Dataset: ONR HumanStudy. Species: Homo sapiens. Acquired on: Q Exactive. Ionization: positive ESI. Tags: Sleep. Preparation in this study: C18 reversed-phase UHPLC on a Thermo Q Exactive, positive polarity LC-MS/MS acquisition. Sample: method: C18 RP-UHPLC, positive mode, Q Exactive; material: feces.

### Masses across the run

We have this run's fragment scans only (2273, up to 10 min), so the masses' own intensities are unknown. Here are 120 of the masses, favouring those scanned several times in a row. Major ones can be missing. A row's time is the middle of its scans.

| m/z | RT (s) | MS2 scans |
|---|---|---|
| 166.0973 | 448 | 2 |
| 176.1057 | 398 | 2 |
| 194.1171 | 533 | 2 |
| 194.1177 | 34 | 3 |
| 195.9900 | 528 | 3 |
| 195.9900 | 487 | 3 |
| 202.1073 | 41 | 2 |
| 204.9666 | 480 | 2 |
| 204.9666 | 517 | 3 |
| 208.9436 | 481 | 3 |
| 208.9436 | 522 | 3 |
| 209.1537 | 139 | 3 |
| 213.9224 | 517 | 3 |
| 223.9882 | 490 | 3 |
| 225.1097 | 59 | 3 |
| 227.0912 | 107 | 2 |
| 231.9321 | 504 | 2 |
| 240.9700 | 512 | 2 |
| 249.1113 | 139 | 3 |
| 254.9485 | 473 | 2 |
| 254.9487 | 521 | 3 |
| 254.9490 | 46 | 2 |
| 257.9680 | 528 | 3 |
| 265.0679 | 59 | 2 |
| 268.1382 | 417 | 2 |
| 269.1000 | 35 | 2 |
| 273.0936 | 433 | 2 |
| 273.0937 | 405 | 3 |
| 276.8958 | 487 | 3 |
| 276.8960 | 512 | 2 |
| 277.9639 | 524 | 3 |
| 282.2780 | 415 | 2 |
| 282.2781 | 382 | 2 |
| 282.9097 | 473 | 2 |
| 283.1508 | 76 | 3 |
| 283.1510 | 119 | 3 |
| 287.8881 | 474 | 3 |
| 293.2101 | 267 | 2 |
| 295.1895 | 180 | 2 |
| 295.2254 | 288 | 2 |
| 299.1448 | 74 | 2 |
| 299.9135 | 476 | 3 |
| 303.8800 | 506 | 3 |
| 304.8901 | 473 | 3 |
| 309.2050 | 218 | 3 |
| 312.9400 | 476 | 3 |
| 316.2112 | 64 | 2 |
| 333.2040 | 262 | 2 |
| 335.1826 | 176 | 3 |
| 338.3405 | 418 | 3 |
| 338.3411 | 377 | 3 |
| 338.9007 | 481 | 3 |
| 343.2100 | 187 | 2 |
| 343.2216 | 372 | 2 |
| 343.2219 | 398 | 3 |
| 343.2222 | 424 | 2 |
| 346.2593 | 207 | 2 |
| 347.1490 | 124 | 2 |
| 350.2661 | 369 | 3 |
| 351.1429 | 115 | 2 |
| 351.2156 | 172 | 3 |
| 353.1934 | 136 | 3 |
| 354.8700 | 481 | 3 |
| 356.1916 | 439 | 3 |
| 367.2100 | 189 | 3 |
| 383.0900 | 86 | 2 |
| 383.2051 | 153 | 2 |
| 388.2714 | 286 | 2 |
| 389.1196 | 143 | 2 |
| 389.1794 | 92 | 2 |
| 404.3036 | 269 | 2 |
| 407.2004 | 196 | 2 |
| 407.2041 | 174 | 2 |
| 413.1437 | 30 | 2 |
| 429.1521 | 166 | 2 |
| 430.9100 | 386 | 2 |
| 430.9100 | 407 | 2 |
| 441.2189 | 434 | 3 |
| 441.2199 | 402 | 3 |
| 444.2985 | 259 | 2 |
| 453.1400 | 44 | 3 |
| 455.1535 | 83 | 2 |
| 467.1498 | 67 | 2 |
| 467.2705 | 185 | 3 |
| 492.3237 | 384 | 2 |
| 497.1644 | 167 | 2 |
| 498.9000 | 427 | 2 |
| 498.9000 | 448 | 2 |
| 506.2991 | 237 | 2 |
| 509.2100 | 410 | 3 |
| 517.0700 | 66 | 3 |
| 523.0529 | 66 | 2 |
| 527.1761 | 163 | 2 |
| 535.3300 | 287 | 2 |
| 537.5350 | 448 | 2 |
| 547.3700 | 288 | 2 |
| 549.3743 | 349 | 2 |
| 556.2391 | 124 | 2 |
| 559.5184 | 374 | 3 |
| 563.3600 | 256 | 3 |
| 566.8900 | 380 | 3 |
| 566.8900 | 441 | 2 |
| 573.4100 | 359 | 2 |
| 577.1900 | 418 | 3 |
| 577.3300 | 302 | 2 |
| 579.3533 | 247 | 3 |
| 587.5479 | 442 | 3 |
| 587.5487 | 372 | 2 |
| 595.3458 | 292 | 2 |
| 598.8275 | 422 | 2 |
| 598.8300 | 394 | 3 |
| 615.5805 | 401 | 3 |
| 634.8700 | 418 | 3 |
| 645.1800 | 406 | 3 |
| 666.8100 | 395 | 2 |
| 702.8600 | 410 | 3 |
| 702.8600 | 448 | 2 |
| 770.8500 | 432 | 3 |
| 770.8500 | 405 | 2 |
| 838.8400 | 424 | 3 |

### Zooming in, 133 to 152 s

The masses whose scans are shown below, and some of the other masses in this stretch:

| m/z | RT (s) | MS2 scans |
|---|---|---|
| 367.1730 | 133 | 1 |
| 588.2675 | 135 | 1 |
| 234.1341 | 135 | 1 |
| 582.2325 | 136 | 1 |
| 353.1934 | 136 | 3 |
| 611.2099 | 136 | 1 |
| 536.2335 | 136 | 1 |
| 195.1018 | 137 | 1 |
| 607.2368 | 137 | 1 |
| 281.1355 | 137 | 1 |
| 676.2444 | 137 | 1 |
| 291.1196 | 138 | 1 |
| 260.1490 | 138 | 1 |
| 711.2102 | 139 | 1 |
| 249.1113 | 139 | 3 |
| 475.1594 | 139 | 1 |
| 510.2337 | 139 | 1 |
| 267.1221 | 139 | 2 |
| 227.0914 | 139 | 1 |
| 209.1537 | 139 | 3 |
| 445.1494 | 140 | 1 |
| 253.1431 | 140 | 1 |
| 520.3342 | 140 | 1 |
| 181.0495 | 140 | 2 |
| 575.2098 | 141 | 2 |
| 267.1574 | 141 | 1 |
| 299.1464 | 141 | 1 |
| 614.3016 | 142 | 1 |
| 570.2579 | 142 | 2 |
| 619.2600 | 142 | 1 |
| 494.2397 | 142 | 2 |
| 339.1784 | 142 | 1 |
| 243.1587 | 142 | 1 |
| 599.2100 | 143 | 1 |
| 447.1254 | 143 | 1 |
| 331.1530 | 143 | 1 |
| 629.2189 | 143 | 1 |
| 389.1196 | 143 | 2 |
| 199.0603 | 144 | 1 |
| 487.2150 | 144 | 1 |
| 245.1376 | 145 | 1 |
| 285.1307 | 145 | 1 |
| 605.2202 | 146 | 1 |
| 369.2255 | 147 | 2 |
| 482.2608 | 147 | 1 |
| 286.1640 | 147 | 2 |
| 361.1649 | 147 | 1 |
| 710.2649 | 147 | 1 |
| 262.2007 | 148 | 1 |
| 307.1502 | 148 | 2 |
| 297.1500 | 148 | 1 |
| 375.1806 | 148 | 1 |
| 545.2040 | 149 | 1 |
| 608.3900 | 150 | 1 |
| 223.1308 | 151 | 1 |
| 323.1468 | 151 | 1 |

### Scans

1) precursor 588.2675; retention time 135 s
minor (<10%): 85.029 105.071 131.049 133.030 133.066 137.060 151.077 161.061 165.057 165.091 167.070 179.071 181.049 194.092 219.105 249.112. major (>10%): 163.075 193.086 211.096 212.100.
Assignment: Tentatively COc1cc(C(O)C(CO)Oc2c(OC)cc(CCCO)cc2OC)ccc1OC1OC(CO)C(O)C(O)C1O or a related isomer (C27H38O13, [M+NH4]+).
Peak formulas, by exact mass:
- 131.049 C9H7O+
- 163.075 C10H11O2+
- 167.070 C9H11O3+
- 179.071 C10H11O3+
- 181.049 C9H9O4+
- 193.086 C11H13O3+
- 211.096 C11H15O4+
- 249.112 C14H17O4+

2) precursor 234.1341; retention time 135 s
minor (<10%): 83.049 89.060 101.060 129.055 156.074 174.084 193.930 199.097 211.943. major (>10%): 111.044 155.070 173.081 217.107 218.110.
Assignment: Ion formula probably C10H20NO5+. A better scan would help confirm this.
Peak formulas, by exact mass:
- 89.060 C4H9O2+
- 101.060 C5H9O2+
- 111.044 C6H7O2+
- 129.055 C6H9O3+
- 155.070 C8H11O3+
- 173.081 C8H13O4+ (C2H7NO lost)
- 199.097 C10H15O4+ (H2O + NH3 lost)
- 217.107 C10H17O5+ (NH3 lost)

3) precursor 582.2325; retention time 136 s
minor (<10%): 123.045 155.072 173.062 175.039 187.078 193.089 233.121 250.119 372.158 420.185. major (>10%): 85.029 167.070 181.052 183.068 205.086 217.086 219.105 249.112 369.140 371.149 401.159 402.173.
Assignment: Precursor loses C6H12O6 to 402.173. Small ions: 85.029 C4H5O2+. Formula: undetermined. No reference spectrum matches.

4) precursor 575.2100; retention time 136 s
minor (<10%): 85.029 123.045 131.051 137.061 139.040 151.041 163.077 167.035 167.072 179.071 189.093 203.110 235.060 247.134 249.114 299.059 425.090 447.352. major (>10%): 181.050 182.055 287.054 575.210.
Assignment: Likely formula C27H36O12 ([M+Na]+, ion C27H36NaO12+).
Structure candidates for C27H36O12 [M+Na]+, most likely first:
- Lyoniside, COc1cc(C2c3c(cc(OC)c(O)c3OC)CC(CO)C2COC2OCC(O)C(O)C2O)cc(OC)c1O: 0.09
- COc1cc(C2c3c(cc(OC)c(O)c3OC)CC(CO)C2COC2OC(CO)C(O)C(O)C2O)ccc1O: 0.04
- not listed: 0.87
Peak formulas, by exact mass:
- 123.045 C7H7O2+
- 131.051 C9H7O+
- 163.077 C10H11O2+
- 167.035 C8H7O4+
- 167.072 C9H11O3+
- 181.050 C9H9O4+
- 249.114 C14H17O4+
- 575.210 C27H36NaO12+ precursor

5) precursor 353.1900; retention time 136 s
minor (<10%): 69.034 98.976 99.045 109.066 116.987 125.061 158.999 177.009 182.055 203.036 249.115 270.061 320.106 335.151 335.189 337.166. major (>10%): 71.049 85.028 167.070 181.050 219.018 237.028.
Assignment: Small ions: 125.061 C7H9O2+, 109.066 C7H9O+, 99.045 C5H7O2+, 85.028 C4H5O2+. Formula: undetermined. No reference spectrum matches.

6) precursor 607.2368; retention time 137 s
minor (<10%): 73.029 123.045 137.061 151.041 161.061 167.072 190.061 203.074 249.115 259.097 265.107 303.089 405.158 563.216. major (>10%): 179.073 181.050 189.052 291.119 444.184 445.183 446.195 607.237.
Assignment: Tentatively COc1cc(CC(CO)C(CO)Cc2cc(OC)c(OC3OC(CO)C(O)C(O)C3O)c(OC)c2)cc(OC)c1O or a related isomer (C28H40O13, [M+Na]+).
Structure candidates for C28H40O13 [M+Na]+, most likely first:
- COc1cc(CC(CO)C(CO)Cc2cc(OC)c(OC3OC(CO)C(O)C(O)C3O)c(OC)c2)cc(OC)c1O: 0.24
- COc1cc(CC(CO)C(COC2OC(CO)C(O)C(O)C2O)Cc2cc(OC)c(O)c(OC)c2)cc(OC)c1O: 0.08
- COCC(Cc1cc(OC)c(O)c(OC)c1)C(COC1OC(CO)C(O)C(O)C1O)Cc1cc(O)c(O)c(OC)c1: 0.07
- not listed: 0.61
Peak formulas, by exact mass:
- 73.029 C3H5O2+
- 123.045 C7H7O2+
- 137.061 C8H9O2+
- 161.061 C10H9O2+
- 181.050 C9H9O4+
- 189.052 C9H10NaO3+
- 259.097 C15H15O4+
- 303.089 C16H15O6+
- 445.183 C22H30NaO8+
- 607.237 C28H40NaO13+ precursor

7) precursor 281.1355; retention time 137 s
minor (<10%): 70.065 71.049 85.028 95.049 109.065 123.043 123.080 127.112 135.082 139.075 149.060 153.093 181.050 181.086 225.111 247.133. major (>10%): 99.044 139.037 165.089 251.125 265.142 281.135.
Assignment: Precursor loses CH2O to 251.125. Small ions: 85.028 C4H5O2+, 70.065 C4H8N+. Often a marker: 70.065 (proline immonium); isomers are possible. Formula: undetermined. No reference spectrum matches.

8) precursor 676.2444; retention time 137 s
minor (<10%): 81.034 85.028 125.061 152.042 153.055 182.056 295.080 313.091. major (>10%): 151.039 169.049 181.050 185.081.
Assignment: Likely formula C29H38O17 ([M+NH4]+, ion C29H42NO17+). Likely class: Tannins.
Peak formulas, by exact mass:
- 151.039 C8H7O3+
- 153.055 C8H9O3+
- 169.049 C8H9O4+
- 181.050 C9H9O4+
- 185.081 C9H13O4+
- 295.080 C14H15O7+
- 313.091 C14H17O8+

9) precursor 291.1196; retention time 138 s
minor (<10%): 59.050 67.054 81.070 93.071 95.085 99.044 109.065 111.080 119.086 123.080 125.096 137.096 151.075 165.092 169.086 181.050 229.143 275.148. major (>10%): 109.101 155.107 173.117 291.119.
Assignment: Ion formula probably C11H19N2O7+. The call may need more than this one scan.
Structure candidates, most likely first:
- Chrysopine, NC(=O)CCC1NCC2(OCC(O)C(O)C2O)OC1=O as [M+H]+: 0.11
- NC(=O)CCC(NCC(=O)C(O)C(O)C(O)CO)C(=O)O as [M+H-H2O]+: 0.10
- not listed: 0.79
Peak formulas, by exact mass:
- 59.050 C3H7O+
- 67.054 C5H7+
- 81.070 C6H9+
- 93.071 C7H9+
- 95.085 C7H11+
- 99.044 C5H7O2+
- 109.065 C7H9O+
- 109.101 C8H13+
- 111.080 C7H11O+
- 119.086 C9H11+
- 123.080 C8H11O+
- 137.096 C9H13O+
- 151.075 C9H11O2+
- 155.107 C9H15O2+
- 165.092 C10H13O2+
- 169.086 C9H13O3+
- 173.117 C9H17O3+
- 181.050 C9H9O4+
- 291.119 C11H19N2O7+ precursor

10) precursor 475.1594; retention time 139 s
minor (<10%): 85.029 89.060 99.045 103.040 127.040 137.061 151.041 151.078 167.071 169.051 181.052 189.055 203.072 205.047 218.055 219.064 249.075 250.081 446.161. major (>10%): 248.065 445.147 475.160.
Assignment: Likely formula C22H28O10 ([M+Na]+, ion C22H28NaO10+).
Structure candidates for C22H28O10 [M+Na]+, most likely first:
- COc1cc(C(O)C(CO)Oc2c(OC)cc(C(=O)CCO)cc2OC)cc(OC)c1O (in silico): 0.11
- COc1cc(C(O)C(CO)Oc2c(OC)cc(C3OC3CO)cc2OC)cc(OC)c1O (in silico): 0.03
- not listed: 0.86
Peak formulas, by exact mass:
- 85.029 C4H5O2+
- 89.060 C4H9O2+
- 99.045 C5H7O2+
- 103.040 C4H7O3+
- 127.040 C6H7O3+
- 137.061 C8H9O2+
- 167.071 C9H11O3+
- 169.051 C8H9O4+
- 189.055 C11H9O3+
- 203.072 C12H11O3+
- 205.047 C9H10NaO4+
- 445.147 C21H26NaO9+ (CH2O lost)
- 475.160 C22H28NaO10+ precursor

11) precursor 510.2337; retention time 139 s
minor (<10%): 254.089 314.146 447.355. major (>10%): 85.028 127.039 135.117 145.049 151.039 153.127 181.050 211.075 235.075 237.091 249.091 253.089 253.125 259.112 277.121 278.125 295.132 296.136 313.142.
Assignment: Composition C25H36NO10+; not identified further.
Peak formulas, by exact mass:
- 85.028 C4H5O2+
- 127.039 C6H7O3+
- 135.117 C10H15+
- 145.049 C6H9O4+
- 151.039 C8H7O3+
- 153.127 C10H17O+
- 181.050 C9H9O4+
- 211.075 C14H11O2+
- 235.075 C16H11O2+
- 237.091 C16H13O2+
- 249.091 C17H13O2+
- 254.089 C8H16NO8+
- 259.112 C19H15O+
- 277.121 C19H17O2+
- 313.142 C19H21O4+

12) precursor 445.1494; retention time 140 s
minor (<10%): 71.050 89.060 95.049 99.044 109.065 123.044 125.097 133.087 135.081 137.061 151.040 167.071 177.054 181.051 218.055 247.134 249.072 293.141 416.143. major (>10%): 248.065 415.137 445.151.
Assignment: Ion formula probably C21H26NaO9+. Possibly formed in the source.
Peak formulas, by exact mass:
- 71.050 C4H7O+
- 89.060 C4H9O2+
- 95.049 C6H7O+
- 99.044 C5H7O2+
- 109.065 C7H9O+
- 123.044 C7H7O2+
- 133.087 C6H13O3+
- 135.081 C9H11O+
- 137.061 C8H9O2+
- 151.040 C8H7O3+
- 167.071 C9H11O3+
- 177.054 C10H9O3+
- 181.051 C9H9O4+
- 247.134 C15H19O3+
- 249.072 C11H14NaO5+
- 293.141 C16H21O5+
- 415.137 C20H24NaO8+ (CH2O lost)
- 445.151 C21H26NaO9+ precursor

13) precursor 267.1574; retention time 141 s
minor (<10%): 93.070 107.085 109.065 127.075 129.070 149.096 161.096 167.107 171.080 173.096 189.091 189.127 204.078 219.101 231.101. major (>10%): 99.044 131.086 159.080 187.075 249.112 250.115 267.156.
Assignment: Ion formula probably C13H24NaO4+. Another ion of the same compound would help confirm this. Much of the strong signal is not assigned to this ion.

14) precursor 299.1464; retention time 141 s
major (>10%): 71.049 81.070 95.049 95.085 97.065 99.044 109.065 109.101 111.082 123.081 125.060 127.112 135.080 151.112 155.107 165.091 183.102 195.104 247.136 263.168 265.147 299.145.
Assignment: Small ions: 111.082 C7H11O+, 109.101 C8H13+, 95.085 C7H11+, 81.070 C6H9+. Formula: undetermined. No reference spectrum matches.

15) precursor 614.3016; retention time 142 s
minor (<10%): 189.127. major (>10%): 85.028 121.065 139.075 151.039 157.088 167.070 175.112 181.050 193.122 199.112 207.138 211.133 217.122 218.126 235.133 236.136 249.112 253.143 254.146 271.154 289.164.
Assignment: Tentatively CC(CC=CCC(C)C(CC(=O)O)OC1OC(COC2OC(C)C(O)C(O)C2O)C(O)C(O)C1O)C(O)CC(=O)O or a related isomer (C26H44O15, [M+NH4]+).
Structure candidates for C26H44O15 [M+NH4]+, most likely first:
- CC(CC=CCC(C)C(CC(=O)O)OC1OC(COC2OC(C)C(O)C(O)C2O)C(O)C(O)C1O)C(O)CC(=O)O: 0.12
- not listed: 0.88
Peak formulas, by exact mass:
- 85.028 C4H5O2+
- 121.065 C8H9O+
- 139.075 C8H11O2+
- 151.039 C8H7O3+
- 167.070 C9H11O3+
- 175.112 C12H15O+
- 181.050 C9H9O4+
- 189.127 C13H17O+
- 193.122 C12H17O2+
- 199.112 C14H15O+
- 207.138 C13H19O2+
- 211.133 C12H19O3+
- 217.122 C14H17O2+
- 235.133 C14H19O3+
- 249.112 C14H17O4+
- 253.143 C14H21O4+
- 271.154 C14H23O5+
- 289.164 C14H25O6+

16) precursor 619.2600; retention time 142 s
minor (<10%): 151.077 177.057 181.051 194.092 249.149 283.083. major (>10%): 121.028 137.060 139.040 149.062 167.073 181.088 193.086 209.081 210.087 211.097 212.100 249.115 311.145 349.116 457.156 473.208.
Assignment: Comes out with scan 15, and the two masses fit one molecule, C26H44O15, as [M+NH4]+ there and [M+Na]+ here. The ion is then C26H44NaO15+.
Peak formulas, by exact mass:
- 121.028 C7H5O2+
- 137.060 C8H9O2+
- 139.040 C7H7O3+
- 193.086 C11H13O3+
- 209.081 C11H13O4+
- 211.097 C11H15O4+
- 249.149 C15H21O3+
- 283.083 C13H15O7+
- 349.116 C14H21O10+

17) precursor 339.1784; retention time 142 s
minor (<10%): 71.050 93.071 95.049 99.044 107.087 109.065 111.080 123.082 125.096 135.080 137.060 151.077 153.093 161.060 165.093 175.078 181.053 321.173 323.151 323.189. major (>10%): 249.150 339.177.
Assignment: Small ions: 107.087 C8H11+, 93.071 C7H9+. Formula: undetermined. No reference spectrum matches.

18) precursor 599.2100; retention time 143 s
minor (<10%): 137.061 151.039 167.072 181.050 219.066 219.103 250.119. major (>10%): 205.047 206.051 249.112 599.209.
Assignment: Likely formula C29H36O12 ([M+Na]+, ion C29H36NaO12+).
Peak formulas, by exact mass:
- 151.039 C8H7O3+
- 181.050 C9H9O4+
- 205.047 C9H10NaO4+
- 219.066 C12H11O4+
- 599.209 C29H36NaO12+ precursor

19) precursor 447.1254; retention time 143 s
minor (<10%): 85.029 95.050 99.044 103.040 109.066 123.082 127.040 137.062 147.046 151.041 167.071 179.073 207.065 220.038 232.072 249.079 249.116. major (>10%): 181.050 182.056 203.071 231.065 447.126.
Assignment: Small ions: 109.066 C7H9O+, 85.029 C4H5O2+. Tentative formulas, best first: C20H22F3O8+ 0.08. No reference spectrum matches.

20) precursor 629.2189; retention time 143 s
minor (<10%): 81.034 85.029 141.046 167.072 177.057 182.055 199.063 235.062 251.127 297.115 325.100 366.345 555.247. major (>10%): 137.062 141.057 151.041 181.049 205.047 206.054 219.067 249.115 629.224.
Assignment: Ion formula probably C30H38NaO13+.
Peak formulas, by exact mass:
- 181.049 C9H9O4+
- 205.047 C9H10NaO4+
- 219.067 C12H11O4+
- 629.224 C30H38NaO13+ precursor

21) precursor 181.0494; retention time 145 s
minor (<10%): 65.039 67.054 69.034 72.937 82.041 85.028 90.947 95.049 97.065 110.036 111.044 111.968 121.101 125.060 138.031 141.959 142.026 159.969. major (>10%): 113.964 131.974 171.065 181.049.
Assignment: Composition C9H9O4+; not identified further.

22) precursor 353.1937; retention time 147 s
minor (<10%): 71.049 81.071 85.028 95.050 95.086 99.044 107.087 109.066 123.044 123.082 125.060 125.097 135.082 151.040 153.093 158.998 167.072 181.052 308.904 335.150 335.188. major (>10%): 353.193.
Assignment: Ion formula probably C17H30NaO6+. The call may need more than this one scan.
Peak formulas, by exact mass:
- 71.049 C4H7O+
- 81.071 C6H9+
- 85.028 C4H5O2+
- 95.050 C6H7O+
- 95.086 C7H11+
- 99.044 C5H7O2+
- 107.087 C8H11+
- 109.066 C7H9O+
- 123.044 C7H7O2+
- 123.082 C8H11O+
- 125.060 C7H9O2+
- 135.082 C9H11O+
- 151.040 C8H7O3+
- 167.072 C9H11O3+
- 353.193 C17H30NaO6+ precursor

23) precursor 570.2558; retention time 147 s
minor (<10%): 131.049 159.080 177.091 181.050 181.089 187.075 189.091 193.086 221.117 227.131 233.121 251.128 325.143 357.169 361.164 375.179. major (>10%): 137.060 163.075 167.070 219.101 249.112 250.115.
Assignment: Comes out with scan 4, and together they fit one molecule, C27H36O12, as [M+Na]+ there and [M+NH4]+ here. That would make the ion C27H40NO12+.
Peak formulas, by exact mass:
- 137.060 C8H9O2+
- 163.075 C10H11O2+
- 167.070 C9H11O3+
- 177.091 C11H13O2+
- 181.050 C9H9O4+
- 189.091 C12H13O2+
- 193.086 C11H13O3+
- 219.101 C13H15O3+
- 249.112 C14H17O4+
- 357.169 C21H25O5+
- 361.164 C20H25O6+

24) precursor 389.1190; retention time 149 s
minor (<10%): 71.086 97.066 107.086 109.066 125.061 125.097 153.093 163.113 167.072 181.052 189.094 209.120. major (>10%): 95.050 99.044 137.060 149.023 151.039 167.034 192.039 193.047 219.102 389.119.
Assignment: Likely formula C18H22O8 ([M+Na]+, ion C18H22NaO8+).
Peak formulas, by exact mass:
- 71.086 C5H11+
- 95.050 C6H7O+
- 97.066 C6H9O+
- 99.044 C5H7O2+
- 107.086 C8H11+
- 109.066 C7H9O+
- 125.061 C7H9O2+
- 137.060 C8H9O2+
- 149.023 C8H5O3+
- 151.039 C8H7O3+
- 167.034 C8H7O4+
- 193.047 C8H10NaO4+
- 219.102 C13H15O3+
- 389.119 C18H22NaO8+ precursor

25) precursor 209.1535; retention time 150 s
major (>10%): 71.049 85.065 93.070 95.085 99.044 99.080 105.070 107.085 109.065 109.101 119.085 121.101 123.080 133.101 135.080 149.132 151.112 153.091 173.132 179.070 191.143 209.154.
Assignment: Likely formula C13H20O2 ([M+H]+, ion C13H21O2+).
Structure candidates for C13H20O2 [M+H]+, most likely first:
- CC(=O)C=CC12OC1(C)CCCC2(C)C: 0.22
- 3,5,5-trimethyl-4-(3-oxobutyl)cyclohex-2-en-1-one, CC(=O)CCC1C(C)=CC(=O)CC1(C)C: 0.09
- not listed: 0.69
Peak formulas, by exact mass:
- 71.049 C4H7O+
- 85.065 C5H9O+
- 93.070 C7H9+
- 95.085 C7H11+
- 99.044 C5H7O2+
- 99.080 C6H11O+
- 105.070 C8H9+
- 107.085 C8H11+
- 109.065 C7H9O+
- 109.101 C8H13+
- 119.085 C9H11+ (C4H10O2 lost)
- 121.101 C9H13+ (C4H8O2 lost)
- 123.080 C8H11O+ (C5H10O lost)
- 133.101 C10H13+ (C3H8O2 lost)
- 135.080 C9H11O+ (C4H10O lost)
- 149.132 C11H17+ (C2H4O2 lost)
- 151.112 C10H15O+ (C3H6O lost)
- 153.091 C9H13O2+ (C4H8 lost)
- 173.132 C13H17+ (2 H2O lost)
- 191.143 C13H19O+ (H2O lost)
- 209.154 C13H21O2+ precursor

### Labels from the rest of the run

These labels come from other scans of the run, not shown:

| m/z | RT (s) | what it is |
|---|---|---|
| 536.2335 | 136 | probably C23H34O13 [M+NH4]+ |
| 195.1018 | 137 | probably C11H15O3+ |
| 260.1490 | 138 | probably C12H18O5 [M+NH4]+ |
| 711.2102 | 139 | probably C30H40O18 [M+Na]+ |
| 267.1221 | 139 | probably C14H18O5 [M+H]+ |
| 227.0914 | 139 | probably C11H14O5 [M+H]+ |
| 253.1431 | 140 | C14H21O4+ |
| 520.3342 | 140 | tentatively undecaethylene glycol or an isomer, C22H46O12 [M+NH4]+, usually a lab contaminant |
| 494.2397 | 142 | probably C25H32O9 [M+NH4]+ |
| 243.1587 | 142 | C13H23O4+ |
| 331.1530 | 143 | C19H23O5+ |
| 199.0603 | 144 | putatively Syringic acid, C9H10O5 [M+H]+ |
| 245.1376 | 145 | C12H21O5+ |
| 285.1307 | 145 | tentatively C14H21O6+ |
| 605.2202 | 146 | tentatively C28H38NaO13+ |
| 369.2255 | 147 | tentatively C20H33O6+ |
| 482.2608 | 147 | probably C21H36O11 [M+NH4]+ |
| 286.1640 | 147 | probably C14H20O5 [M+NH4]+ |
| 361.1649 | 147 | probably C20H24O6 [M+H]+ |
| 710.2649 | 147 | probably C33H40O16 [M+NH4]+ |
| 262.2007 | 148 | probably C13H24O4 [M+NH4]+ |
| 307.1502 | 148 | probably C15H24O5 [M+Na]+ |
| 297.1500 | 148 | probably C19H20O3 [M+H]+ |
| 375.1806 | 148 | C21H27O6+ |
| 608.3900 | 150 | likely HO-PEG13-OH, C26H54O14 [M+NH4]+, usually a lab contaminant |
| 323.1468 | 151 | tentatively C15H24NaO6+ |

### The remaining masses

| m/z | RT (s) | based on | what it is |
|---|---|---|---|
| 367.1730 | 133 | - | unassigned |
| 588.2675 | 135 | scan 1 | tentatively COc1cc(C(O)C(CO)Oc2c(OC)cc(CCCO)cc2OC)ccc1OC1OC(CO)C(O)C(O)C1O or an isomer, C27H38O13 [M+NH4]+ |
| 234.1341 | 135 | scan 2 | tentatively C10H20NO5+ |
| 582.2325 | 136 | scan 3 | unassigned |
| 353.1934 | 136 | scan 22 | tentatively C17H30NaO6+ |
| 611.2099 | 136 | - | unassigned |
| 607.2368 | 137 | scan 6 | tentatively COc1cc(CC(CO)C(CO)Cc2cc(OC)c(OC3OC(CO)C(O)C(O)C3O)c(OC)c2)cc(OC)c1O or an isomer, C28H40O13 [M+Na]+ |
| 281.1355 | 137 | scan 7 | unassigned |
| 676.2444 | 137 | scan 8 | probably C29H38O17 [M+NH4]+ |
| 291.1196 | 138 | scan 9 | tentatively C11H19N2O7+ |
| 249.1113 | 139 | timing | probably [M+H-H2O]+ of the molecule that gives 267.1221 (C14H18O5) |
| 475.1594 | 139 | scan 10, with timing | probably [2M+Na]+ of the molecule that gives 227.0914 (C11H14O5) |
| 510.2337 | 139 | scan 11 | C25H36NO10+ |
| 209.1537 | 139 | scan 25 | probably C13H20O2 [M+H]+ |
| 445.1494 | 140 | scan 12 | tentatively C21H26NaO9+ |
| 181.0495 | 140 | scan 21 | probably C9H9O4+ |
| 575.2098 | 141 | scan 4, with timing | probably [M+Na]+ of the molecule that gives 570.2579 (C27H36O12) |
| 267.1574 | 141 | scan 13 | tentatively C13H24NaO4+ (the spectrum may be mixed) |
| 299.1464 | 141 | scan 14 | unassigned |
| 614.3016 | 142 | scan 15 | tentatively CC(CC=CCC(C)C(CC(=O)O)OC1OC(COC2OC(C)C(O)C(O)C2O)C(O)C(O)C1O)C(O)CC(=O)O or an isomer, C26H44O15 [M+NH4]+ |
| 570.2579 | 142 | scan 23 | probably C27H36O12 [M+NH4]+ |
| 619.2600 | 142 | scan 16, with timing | probably [M+Na]+ of the molecule that gives 614.3016 (C26H44O15) |
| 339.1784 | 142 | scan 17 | unassigned |
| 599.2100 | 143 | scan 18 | probably C29H36O12 [M+Na]+ |
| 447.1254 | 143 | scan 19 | unassigned |
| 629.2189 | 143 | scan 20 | tentatively C30H38NaO13+ |
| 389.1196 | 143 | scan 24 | probably C18H22O8 [M+Na]+ |
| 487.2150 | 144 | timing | probably [M+Na]+ of the molecule that gives 482.2608 (C21H36O11) |
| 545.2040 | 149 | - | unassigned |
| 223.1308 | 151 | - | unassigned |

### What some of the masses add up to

- At 139 s, 2 masses probably come from one molecule, C14H18O5: 267.1221 [M+H]+ and 249.1113 [M+H-H2O]+.
- At 139 s, 2 masses probably come from one molecule, C11H14O5: 227.0914 [M+H]+ and 475.1594 [2M+Na]+.
- At 142 s, 2 masses probably come from one molecule, tentatively CC(CC=CCC(C)C(CC(=O)O)OC1OC(COC2OC(C)C(O)C(O)C2O)C(O)C(O)C1O)C(O)CC(=O)O or an isomer (C26H44O15): 614.3016 [M+NH4]+ and 619.2600 [M+Na]+.
- At 142 s, 2 masses probably come from one molecule, C27H36O12: 570.2579 [M+NH4]+ and 575.2098 [M+Na]+.
- At 147 s, 2 masses probably come from one molecule, C21H36O11: 482.2608 [M+NH4]+ and 487.2150 [M+Na]+.